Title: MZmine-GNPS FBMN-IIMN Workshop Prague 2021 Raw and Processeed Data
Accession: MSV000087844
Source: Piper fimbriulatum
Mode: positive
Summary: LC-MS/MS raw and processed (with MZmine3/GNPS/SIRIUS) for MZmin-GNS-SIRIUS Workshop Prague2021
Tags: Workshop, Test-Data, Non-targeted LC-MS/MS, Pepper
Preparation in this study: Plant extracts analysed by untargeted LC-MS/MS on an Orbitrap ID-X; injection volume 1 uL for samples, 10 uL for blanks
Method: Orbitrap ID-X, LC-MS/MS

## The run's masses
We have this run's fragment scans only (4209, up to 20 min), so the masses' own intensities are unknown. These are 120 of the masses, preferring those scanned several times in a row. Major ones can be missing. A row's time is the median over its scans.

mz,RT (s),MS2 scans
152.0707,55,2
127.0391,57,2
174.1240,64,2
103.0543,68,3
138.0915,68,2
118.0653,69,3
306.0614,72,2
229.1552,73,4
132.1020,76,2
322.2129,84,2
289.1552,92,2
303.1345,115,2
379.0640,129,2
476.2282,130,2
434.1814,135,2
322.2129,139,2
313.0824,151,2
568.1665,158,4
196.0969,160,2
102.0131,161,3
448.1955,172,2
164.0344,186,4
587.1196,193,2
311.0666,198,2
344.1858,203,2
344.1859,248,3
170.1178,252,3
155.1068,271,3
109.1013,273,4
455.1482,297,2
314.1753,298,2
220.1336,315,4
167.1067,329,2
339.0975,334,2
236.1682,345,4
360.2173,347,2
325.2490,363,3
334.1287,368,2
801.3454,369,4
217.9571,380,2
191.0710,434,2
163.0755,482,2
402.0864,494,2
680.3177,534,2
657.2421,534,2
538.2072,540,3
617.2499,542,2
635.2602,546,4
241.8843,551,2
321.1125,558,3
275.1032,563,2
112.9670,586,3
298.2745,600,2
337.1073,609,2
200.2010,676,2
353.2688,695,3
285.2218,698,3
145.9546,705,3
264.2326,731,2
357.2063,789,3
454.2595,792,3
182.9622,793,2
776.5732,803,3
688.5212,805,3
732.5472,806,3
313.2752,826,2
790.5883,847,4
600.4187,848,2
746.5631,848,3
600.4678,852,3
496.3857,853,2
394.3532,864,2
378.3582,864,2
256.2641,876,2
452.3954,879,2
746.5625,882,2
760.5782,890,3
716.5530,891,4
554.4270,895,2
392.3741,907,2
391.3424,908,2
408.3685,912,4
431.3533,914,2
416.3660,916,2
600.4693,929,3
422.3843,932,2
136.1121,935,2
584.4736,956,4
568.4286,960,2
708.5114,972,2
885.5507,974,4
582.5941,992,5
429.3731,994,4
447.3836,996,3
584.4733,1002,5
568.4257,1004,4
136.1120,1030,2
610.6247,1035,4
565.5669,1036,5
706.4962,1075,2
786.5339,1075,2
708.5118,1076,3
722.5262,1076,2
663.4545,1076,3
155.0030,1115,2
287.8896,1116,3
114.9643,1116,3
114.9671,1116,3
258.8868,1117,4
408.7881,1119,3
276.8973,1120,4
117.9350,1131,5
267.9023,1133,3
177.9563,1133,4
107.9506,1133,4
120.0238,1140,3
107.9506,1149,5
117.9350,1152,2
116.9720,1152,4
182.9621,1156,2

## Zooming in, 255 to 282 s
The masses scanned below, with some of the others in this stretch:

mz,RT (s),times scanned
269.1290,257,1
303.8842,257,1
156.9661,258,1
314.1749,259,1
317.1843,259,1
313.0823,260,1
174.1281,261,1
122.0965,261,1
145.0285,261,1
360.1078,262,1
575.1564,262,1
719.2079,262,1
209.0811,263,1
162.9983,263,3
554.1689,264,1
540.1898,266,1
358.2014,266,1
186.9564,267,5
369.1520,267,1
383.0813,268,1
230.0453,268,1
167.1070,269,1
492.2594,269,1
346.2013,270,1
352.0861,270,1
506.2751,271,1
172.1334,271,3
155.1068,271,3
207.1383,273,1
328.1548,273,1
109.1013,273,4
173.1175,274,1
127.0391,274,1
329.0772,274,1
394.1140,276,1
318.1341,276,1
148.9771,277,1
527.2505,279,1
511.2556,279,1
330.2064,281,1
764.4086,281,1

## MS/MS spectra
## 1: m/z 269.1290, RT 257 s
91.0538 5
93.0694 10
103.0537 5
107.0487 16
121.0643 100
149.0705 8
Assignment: Composition C16H17N2O2+; not identified further. Estimated probability 0.99.
Peak formulas, by exact mass:
m/z 91.0538 C7H7+
m/z 93.0694 C7H9+
m/z 103.0537 C8H7+
m/z 107.0487 C7H7O+
m/z 121.0643 C8H9O+
m/z 149.0705 C8H9N2O+

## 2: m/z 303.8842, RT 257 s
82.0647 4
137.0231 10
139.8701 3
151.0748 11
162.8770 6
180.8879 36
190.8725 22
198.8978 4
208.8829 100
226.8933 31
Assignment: Likely inorganic or metal-containing ion. Estimated probability 0.80.

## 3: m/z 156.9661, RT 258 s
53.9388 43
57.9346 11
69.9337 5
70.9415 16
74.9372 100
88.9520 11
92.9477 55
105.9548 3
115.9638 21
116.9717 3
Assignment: Likely inorganic or metal-containing ion. Estimated probability 0.80.

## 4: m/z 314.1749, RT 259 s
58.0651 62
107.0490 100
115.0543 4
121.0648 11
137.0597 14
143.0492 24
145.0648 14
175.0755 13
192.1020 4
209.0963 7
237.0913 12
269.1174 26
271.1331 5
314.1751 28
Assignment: Level 2: Lotusine | C19H24NO3 | [M]+ | C[N+]1(C)CCc2cc(O)c(OC)cc2C1Cc1ccc(O)cc1 The isomer Magnocurarine (COc1cc2c(cc1O)C(Cc1ccc(O)cc1)[N+](C)(C)CC2) fits about as well.
Peak formulas, by exact mass:
m/z 58.0651 C3H8N+
m/z 107.0490 C7H7O+
m/z 121.0648 C8H9O+
m/z 137.0597 C8H9O2+
m/z 143.0492 C10H7O+
m/z 145.0648 C10H9O+
m/z 175.0755 C11H11O2+
m/z 209.0963 C15H13O+
m/z 237.0913 C16H13O2+
m/z 269.1174 C17H17O3+ (loss of C2H7N)
m/z 271.1331 C17H19O3+ (loss of C2H5N)
m/z 314.1751 C19H24NO3+ precursor

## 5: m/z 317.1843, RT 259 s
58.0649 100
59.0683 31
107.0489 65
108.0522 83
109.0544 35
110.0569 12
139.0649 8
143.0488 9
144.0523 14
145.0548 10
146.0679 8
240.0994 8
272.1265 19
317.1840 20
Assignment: Mass differences fit C2H7N to 272.1265. Fragments with one fitting formula: 107.0489 C7H7O+, 58.0649 C3H8N+.

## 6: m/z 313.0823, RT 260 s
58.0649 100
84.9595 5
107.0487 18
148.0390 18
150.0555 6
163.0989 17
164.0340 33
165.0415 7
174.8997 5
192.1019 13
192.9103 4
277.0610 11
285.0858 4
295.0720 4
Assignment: Level 4: C16H12N2O5 | [M+H]+.
Peak formulas, by exact mass:
m/z 107.0487 C7H7O+
m/z 148.0390 C8H6NO2+
m/z 150.0555 C8H8NO2+
m/z 164.0340 C8H6NO3+
m/z 277.0610 C16H9N2O3+ (loss of 2 H2O)

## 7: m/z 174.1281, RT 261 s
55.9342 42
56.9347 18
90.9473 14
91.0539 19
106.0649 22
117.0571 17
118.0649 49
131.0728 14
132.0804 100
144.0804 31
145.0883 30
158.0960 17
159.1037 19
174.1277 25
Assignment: Likely formula C12H15N ([M+H]+, ion C12H16N+). Estimated probability 0.80.
Chance of each structure for C12H15N [M+H]+:
46% 2,2,4-Trimethyl-1,2-dihydroquinoline, CC1=CC(C)(C)Nc2ccccc21
6% 2,2,3-trimethyl-1H-quinoline, CC1=Cc2ccccc2NC1(C)C
48% none of these
Peak formulas, by exact mass:
m/z 91.0539 C7H7+ (loss of C5H9N)
m/z 106.0649 C7H8N+ (loss of C5H8)
m/z 117.0571 C8H7N+•
m/z 118.0649 C8H8N+ (loss of C4H8)
m/z 131.0728 C9H9N+•
m/z 132.0804 C9H10N+ (loss of C3H6)
m/z 144.0804 C10H10N+ (loss of C2H6)
m/z 145.0883 C10H11N+•
m/z 158.0960 C11H12N+ (loss of CH4)
m/z 159.1037 C11H13N+•
m/z 174.1277 C12H16N+ precursor

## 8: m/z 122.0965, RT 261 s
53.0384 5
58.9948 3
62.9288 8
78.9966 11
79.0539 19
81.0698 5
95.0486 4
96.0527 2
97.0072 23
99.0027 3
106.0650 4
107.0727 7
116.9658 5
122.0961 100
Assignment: Likely formula C8H11N ([M+H]+, ion C8H12N+).

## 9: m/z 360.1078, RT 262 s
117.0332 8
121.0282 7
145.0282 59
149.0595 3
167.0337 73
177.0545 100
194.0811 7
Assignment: Ion formula probably C18H18NO7+. Estimated probability 0.79.
Peak formulas, by exact mass:
m/z 117.0332 C8H5O+
m/z 121.0282 C7H5O2+
m/z 145.0282 C9H5O2+
m/z 167.0337 C8H7O4+
m/z 177.0545 C10H9O3+
m/z 194.0811 C10H12NO3+

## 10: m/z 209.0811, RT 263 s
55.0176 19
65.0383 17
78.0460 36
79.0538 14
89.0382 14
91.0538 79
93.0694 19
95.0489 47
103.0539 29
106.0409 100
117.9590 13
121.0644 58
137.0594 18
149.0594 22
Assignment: Composition C11H13O4+; not identified further. Estimated probability 1.00.
Peak formulas, by exact mass:
m/z 55.0176 C3H3O+
m/z 65.0383 C5H5+
m/z 78.0460 C6H6+•
m/z 79.0538 C6H7+
m/z 89.0382 C7H5+
m/z 91.0538 C7H7+
m/z 93.0694 C7H9+
m/z 95.0489 C6H7O+
m/z 103.0539 C8H7+
m/z 106.0409 C7H6O+•
m/z 121.0644 C8H9O+ (loss of C3H4O3)
m/z 137.0594 C8H9O2+ (loss of C3H4O2)
m/z 149.0594 C9H9O2+ (loss of C2H4O2)

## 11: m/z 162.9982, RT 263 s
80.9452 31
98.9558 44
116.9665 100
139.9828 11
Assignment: Likely inorganic or metal-containing ion. Estimated probability 0.80.

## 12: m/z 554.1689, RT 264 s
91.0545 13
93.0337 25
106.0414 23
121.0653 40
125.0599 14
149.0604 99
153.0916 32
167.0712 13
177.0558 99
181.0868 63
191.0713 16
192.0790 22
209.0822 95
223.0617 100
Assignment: Fragments with one fitting formula: 125.0599 C7H9O2+, 93.0337 C6H5O+, 91.0545 C7H7+.

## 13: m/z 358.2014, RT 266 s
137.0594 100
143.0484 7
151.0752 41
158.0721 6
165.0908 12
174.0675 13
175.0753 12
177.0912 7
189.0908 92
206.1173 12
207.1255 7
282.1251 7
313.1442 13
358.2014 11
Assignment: Composition C21H28NO4+; not identified further. Estimated probability 0.99.
Peak formulas, by exact mass:
m/z 137.0594 C8H9O2+
m/z 143.0484 C10H7O+
m/z 151.0752 C9H11O2+
m/z 165.0908 C10H13O2+
m/z 174.0675 C11H10O2+•
m/z 175.0753 C11H11O2+
m/z 177.0912 C11H13O2+
m/z 189.0908 C12H13O2+
m/z 206.1173 C12H16NO2+
m/z 358.2014 C21H28NO4+ precursor

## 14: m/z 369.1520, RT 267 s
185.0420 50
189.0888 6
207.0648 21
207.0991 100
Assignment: Likely formula C16H26O8 ([M+Na]+, ion C16H26NaO8+). Estimated probability 0.99.
Peak formulas, by exact mass:
m/z 185.0420 C6H10NaO5+
m/z 189.0888 C10H14NaO2+
m/z 207.0991 C10H16NaO3+

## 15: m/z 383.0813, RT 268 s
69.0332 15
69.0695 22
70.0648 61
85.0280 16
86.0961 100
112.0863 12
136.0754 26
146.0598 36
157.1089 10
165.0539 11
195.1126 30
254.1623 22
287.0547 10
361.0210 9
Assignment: Formula candidates: C18H15N4O4S+, score 0.58. The first would be C18H14N4O4S as [M+H]+. Under C18H15N4O4S+: fragments: 165.0539 C9H9O3+, 146.0598 C9H8NO+, 136.0754 C8H10NO+, 85.0280 C4H5O2+, 70.0648 C4H8N+, 69.0332 C4H5O+.

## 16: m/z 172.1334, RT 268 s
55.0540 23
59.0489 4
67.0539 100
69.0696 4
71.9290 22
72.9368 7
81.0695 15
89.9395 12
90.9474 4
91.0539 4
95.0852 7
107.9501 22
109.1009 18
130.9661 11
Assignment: Composition C9H18NO2+; not identified further. Estimated probability 0.99.
Peak formulas, by exact mass:
m/z 55.0540 C4H7+
m/z 59.0489 C3H7O+
m/z 67.0539 C5H7+
m/z 81.0695 C6H9+ (loss of C3H9NO2)
m/z 95.0852 C7H11+ (loss of C2H7NO2)
m/z 109.1009 C8H13+ (loss of CH5NO2)

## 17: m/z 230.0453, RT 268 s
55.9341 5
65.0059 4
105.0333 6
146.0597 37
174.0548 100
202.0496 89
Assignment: Likely formula C12H7NO4 ([M+H]+, ion C12H8NO4+). Estimated probability 0.72.
Chance of each structure for C12H7NO4 [M+H]+:
44% Resazurin, O=c1ccc2[n+]([O-])c3ccc(O)cc3oc-2c1
56% none of these
Peak formulas, by exact mass:
m/z 105.0333 C7H5O+
m/z 146.0597 C9H8NO+ (loss of C3O3)
m/z 174.0548 C10H8NO2+ (loss of C2O2)
m/z 202.0496 C11H8NO3+ (loss of CO)

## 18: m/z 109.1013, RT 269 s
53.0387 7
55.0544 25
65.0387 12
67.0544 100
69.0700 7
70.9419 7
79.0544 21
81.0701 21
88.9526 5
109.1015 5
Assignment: Composition C8H13+; not identified further. Estimated probability 1.00.
Peak formulas, by exact mass:
m/z 53.0387 C4H5+ (loss of C4H8)
m/z 55.0544 C4H7+ (loss of C4H6)
m/z 65.0387 C5H5+ (loss of C3H8)
m/z 67.0544 C5H7+ (loss of C3H6)
m/z 69.0700 C5H9+ (loss of C3H4)
m/z 79.0544 C6H7+ (loss of C2H6)
m/z 81.0701 C6H9+ (loss of C2H4)
m/z 109.1015 C8H13+ precursor

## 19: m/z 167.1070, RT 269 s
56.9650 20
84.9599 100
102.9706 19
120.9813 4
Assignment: Ion formula probably C10H15O2+. Some main peaks are unassigned, so the spectrum may be mixed.

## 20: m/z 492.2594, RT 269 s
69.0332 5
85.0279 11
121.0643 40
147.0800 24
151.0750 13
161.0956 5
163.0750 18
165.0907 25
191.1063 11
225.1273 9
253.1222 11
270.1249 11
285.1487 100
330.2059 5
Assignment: Ion formula probably C26H38NO8+. Estimated probability 0.90.
Peak formulas, by exact mass:
m/z 69.0332 C4H5O+
m/z 85.0279 C4H5O2+
m/z 121.0643 C8H9O+
m/z 147.0800 C10H11O+
m/z 151.0750 C9H11O2+
m/z 161.0956 C11H13O+
m/z 163.0750 C10H11O2+
m/z 165.0907 C10H13O2+
m/z 191.1063 C12H15O2+
m/z 225.1273 C16H17O+
m/z 253.1222 C17H17O2+
m/z 270.1249 C17H18O3+•
m/z 285.1487 C18H21O3+
m/z 330.2059 C20H28NO3+

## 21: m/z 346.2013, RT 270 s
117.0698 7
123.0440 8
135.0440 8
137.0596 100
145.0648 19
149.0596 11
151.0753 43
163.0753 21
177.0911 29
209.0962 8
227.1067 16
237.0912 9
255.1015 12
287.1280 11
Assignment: Composition C20H28NO4+; not identified further. Estimated probability 0.99.
Peak formulas, by exact mass:
m/z 117.0698 C9H9+
m/z 123.0440 C7H7O2+
m/z 135.0440 C8H7O2+
m/z 137.0596 C8H9O2+
m/z 145.0648 C10H9O+
m/z 149.0596 C9H9O2+
m/z 151.0753 C9H11O2+
m/z 163.0753 C10H11O2+
m/z 177.0911 C11H13O2+
m/z 227.1067 C15H15O2+
m/z 287.1280 C17H19O4+ (loss of C3H9N)

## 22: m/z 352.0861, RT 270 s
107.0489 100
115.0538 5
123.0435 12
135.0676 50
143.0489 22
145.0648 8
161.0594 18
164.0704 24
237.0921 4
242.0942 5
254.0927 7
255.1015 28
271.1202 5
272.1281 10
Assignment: Likely formula C16H17NO6S ([M+H]+, ion C16H18NO6S+). Estimated probability 0.94.
Chance of each structure for C16H17NO6S [M+H]+:
9% O=S(=O)(O)Oc1ccc(CC2NCCc3cc(O)c(O)cc32)cc1 (in silico)
3% O=S(=O)(O)Oc1cc2c(cc1O)CCNC2Cc1ccc(O)cc1 (in silico)
88% none of these
Peak formulas, by exact mass:
m/z 107.0489 C7H7O+
m/z 115.0538 C9H7+
m/z 123.0435 C7H7O2+
m/z 135.0676 C8H9NO+•
m/z 143.0489 C10H7O+
m/z 145.0648 C10H9O+
m/z 161.0594 C10H9O2+
m/z 164.0704 C9H10NO2+
m/z 255.1015 C16H15O3+ (loss of H3NO3S)
m/z 272.1281 C16H18NO3+ (loss of SO3)

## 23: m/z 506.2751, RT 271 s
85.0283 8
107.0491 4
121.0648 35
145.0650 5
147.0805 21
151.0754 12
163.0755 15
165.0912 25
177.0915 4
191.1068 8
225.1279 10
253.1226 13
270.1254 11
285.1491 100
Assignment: Fragments with one fitting formula: 165.0912 C10H13O2+, 151.0754 C9H11O2+, 121.0648 C8H9O+, 85.0283 C4H5O2+.

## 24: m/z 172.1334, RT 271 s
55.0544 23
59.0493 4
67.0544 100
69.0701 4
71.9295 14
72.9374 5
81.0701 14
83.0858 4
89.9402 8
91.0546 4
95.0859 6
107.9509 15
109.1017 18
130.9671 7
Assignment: Composition C9H18NO2+; not identified further. Estimated probability 0.99.
Peak formulas, by exact mass:
m/z 55.0544 C4H7+
m/z 67.0544 C5H7+
m/z 81.0701 C6H9+ (loss of C3H9NO2)
m/z 95.0859 C7H11+ (loss of C2H7NO2)
m/z 109.1017 C8H13+ (loss of CH5NO2)

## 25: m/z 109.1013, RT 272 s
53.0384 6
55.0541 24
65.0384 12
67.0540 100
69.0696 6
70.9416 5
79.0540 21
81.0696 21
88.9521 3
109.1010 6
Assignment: Composition C8H13+; not identified further. Estimated probability 1.00.
Peak formulas, by exact mass:
m/z 53.0384 C4H5+ (loss of C4H8)
m/z 55.0541 C4H7+ (loss of C4H6)
m/z 65.0384 C5H5+ (loss of C3H8)
m/z 67.0540 C5H7+ (loss of C3H6)
m/z 69.0696 C5H9+ (loss of C3H4)
m/z 79.0540 C6H7+ (loss of C2H6)
m/z 81.0696 C6H9+ (loss of C2H4)
m/z 109.1010 C8H13+ precursor

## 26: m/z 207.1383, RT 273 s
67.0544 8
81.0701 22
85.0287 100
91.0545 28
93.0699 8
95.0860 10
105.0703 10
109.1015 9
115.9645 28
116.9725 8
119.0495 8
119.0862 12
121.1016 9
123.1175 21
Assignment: Composition C13H19O2+; not identified further. A better scan would help confirm this. Estimated probability 0.97.
Peak formulas, by exact mass:
m/z 67.0544 C5H7+
m/z 81.0701 C6H9+
m/z 85.0287 C4H5O2+
m/z 91.0545 C7H7+
m/z 93.0699 C7H9+
m/z 95.0860 C7H11+
m/z 105.0703 C8H9+
m/z 109.1015 C8H13+ (loss of C5H6O2)
m/z 119.0495 C8H7O+ (loss of C5H12O)
m/z 121.1016 C9H13+ (loss of C4H6O2)
m/z 123.1175 C9H15+ (loss of C4H4O2)

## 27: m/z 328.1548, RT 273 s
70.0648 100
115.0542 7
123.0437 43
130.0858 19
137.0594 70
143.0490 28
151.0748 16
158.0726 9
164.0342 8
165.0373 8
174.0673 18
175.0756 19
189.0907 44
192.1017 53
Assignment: Composition C19H22NO4+; not identified further. Estimated probability 0.99.
Peak formulas, by exact mass:
m/z 70.0648 C4H8N+
m/z 115.0542 C9H7+
m/z 123.0437 C7H7O2+
m/z 130.0858 C6H12NO2+
m/z 137.0594 C8H9O2+
m/z 143.0490 C10H7O+
m/z 151.0748 C9H11O2+
m/z 164.0342 C8H6NO3+
m/z 174.0673 C11H10O2+•
m/z 175.0756 C11H11O2+
m/z 189.0907 C12H13O2+
m/z 192.1017 C11H14NO2+

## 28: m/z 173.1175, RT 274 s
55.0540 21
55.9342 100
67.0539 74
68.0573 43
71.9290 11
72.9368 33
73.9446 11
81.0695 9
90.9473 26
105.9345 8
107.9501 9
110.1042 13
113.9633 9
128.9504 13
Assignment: Likely formula C9H16O3 ([M+H]+, ion C9H17O3+). Some main peaks are unassigned, so the spectrum may be mixed.

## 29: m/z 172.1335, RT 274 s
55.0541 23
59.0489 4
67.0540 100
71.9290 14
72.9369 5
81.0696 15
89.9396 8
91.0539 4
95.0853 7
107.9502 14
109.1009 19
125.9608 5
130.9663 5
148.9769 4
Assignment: Composition C9H18NO2+; not identified further. Estimated probability 0.99.
Peak formulas, by exact mass:
m/z 55.0541 C4H7+
m/z 59.0489 C3H7O+
m/z 67.0540 C5H7+
m/z 81.0696 C6H9+ (loss of C3H9NO2)
m/z 95.0853 C7H11+ (loss of C2H7NO2)
m/z 109.1009 C8H13+ (loss of CH5NO2)

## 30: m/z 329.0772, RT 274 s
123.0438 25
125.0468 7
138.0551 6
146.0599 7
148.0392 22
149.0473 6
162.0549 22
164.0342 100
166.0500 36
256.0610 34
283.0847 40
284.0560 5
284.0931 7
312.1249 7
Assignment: Ion formula probably C16H13N2O6+. Estimated probability 0.56.
Chance of each structure for C16H12N2O6 [M+H]+:
13% O=C1c2c(ccc(O)c2O)CN1N1Cc2ccc(O)c(O)c2C1=O
4% Oc1cc2[nH]cc(OOc3c[nH]c4cc(O)c(O)cc34)c2cc1O (in silico)
83% none of these
Peak formulas, by exact mass:
m/z 123.0438 C7H7O2+
m/z 138.0551 C7H8NO2+
m/z 146.0599 C9H8NO+
m/z 148.0392 C8H6NO2+
m/z 162.0549 C9H8NO2+
m/z 164.0342 C8H6NO3+
m/z 166.0500 C8H8NO3+

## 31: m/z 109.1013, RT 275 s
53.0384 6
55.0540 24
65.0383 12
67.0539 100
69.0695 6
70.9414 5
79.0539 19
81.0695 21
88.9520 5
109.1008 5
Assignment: Composition C8H13+; not identified further. Estimated probability 1.00.
Peak formulas, by exact mass:
m/z 53.0384 C4H5+ (loss of C4H8)
m/z 55.0540 C4H7+ (loss of C4H6)
m/z 65.0383 C5H5+ (loss of C3H8)
m/z 67.0539 C5H7+ (loss of C3H6)
m/z 69.0695 C5H9+ (loss of C3H4)
m/z 79.0539 C6H7+ (loss of C2H6)
m/z 81.0695 C6H9+ (loss of C2H4)
m/z 109.1008 C8H13+ precursor

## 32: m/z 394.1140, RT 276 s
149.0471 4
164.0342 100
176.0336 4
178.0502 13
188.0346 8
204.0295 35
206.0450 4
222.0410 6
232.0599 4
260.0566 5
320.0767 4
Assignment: Ion formula probably C18H20NO9+. Estimated probability 0.81.
Peak formulas, by exact mass:
m/z 164.0342 C8H6NO3+
m/z 178.0502 C9H8NO3+
m/z 188.0346 C10H6NO3+
m/z 204.0295 C10H6NO4+
m/z 206.0450 C10H8NO4+
m/z 320.0767 C15H14NO7+ (loss of C3H6O2)

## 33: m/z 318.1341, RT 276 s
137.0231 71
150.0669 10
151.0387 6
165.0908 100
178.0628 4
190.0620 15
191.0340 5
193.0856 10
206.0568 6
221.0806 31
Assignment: Composition C17H20NO5+; not identified further. Estimated probability 1.00.
Peak formulas, by exact mass:
m/z 137.0231 C7H5O3+
m/z 150.0669 C9H10O2+•
m/z 151.0387 C8H7O3+
m/z 165.0908 C10H13O2+
m/z 190.0620 C11H10O3+•
m/z 191.0340 C10H7O4+
m/z 193.0856 C11H13O3+
m/z 221.0806 C12H13O4+ (loss of C5H7NO)

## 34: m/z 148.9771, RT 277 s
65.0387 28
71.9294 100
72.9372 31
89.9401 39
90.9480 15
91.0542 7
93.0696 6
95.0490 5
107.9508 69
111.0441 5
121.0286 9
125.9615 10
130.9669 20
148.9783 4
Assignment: Likely inorganic or metal-containing ion. Estimated probability 0.80.

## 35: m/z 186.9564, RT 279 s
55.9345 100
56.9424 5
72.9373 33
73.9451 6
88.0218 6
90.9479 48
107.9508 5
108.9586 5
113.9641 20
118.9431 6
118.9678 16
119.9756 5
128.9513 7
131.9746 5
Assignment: Likely inorganic or metal-containing ion. Estimated probability 0.80.

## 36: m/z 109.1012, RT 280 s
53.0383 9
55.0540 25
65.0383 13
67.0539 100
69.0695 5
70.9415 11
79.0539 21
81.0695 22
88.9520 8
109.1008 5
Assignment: Composition C8H13+; not identified further. Estimated probability 1.00.
Peak formulas, by exact mass:
m/z 53.0383 C4H5+ (loss of C4H8)
m/z 55.0540 C4H7+ (loss of C4H6)
m/z 65.0383 C5H5+ (loss of C3H8)
m/z 67.0539 C5H7+ (loss of C3H6)
m/z 69.0695 C5H9+ (loss of C3H4)
m/z 79.0539 C6H7+ (loss of C2H6)
m/z 81.0695 C6H9+ (loss of C2H4)
m/z 109.1008 C8H13+ precursor

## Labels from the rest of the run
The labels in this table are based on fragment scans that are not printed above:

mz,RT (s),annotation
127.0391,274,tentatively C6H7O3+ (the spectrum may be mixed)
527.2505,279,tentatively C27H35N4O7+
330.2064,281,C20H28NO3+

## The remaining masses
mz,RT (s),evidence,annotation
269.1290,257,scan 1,C16H17N2O2+
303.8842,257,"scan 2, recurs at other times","probably an inorganic or metal-containing ion (perhaps background, or a peak's tail)"
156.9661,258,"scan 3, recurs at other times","probably an inorganic or metal-containing ion (perhaps background, or a peak's tail)"
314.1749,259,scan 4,"putatively Lotusine or an isomer, C19H24NO3 [M]+"
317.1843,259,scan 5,unknown
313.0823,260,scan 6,probably C16H12N2O5 [M+H]+
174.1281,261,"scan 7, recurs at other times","probably C12H15N [M+H]+ (perhaps background, or a peak's tail)"
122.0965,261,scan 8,probably C8H11N [M+H]+
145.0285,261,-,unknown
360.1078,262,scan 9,tentatively C18H18NO7+
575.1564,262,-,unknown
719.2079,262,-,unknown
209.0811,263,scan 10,C11H13O4+
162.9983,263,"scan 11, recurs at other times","probably an inorganic or metal-containing ion (perhaps background, or a peak's tail)"
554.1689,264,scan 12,unknown
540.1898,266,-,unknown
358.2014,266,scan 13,C21H28NO4+
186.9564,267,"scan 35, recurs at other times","probably an inorganic or metal-containing ion (perhaps background, or a peak's tail)"
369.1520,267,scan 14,probably C16H26O8 [M+Na]+
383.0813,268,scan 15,unknown
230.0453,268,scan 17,probably C12H7NO4 [M+H]+
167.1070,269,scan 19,tentatively C10H15O2+ (the spectrum may be mixed)
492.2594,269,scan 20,tentatively C26H38NO8+
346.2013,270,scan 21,C20H28NO4+
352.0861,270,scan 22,probably C16H17NO6S [M+H]+
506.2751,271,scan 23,unknown
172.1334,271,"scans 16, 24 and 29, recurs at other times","C9H18NO2+ (perhaps background, or a peak's tail)"
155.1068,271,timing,probably [M+H-H2O]+ of the molecule that gives 173.1175 (C9H16O3)
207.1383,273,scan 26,probably C13H19O2+
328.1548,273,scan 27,C19H22NO4+
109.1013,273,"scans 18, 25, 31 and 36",C8H13+
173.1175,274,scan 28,probably C9H16O3 [M+H]+ (the spectrum may be mixed)
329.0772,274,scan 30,tentatively C16H13N2O6+
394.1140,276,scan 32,tentatively C18H20NO9+
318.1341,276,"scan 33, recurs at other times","C17H20NO5+ (perhaps background, or a peak's tail)"
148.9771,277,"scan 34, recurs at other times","probably an inorganic or metal-containing ion (perhaps background, or a peak's tail)"
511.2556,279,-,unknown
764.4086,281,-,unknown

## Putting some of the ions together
- At 274 s, 2 masses probably come from one molecule, C9H16O3: 173.1175 [M+H]+ and 155.1068 [M+H-H2O]+.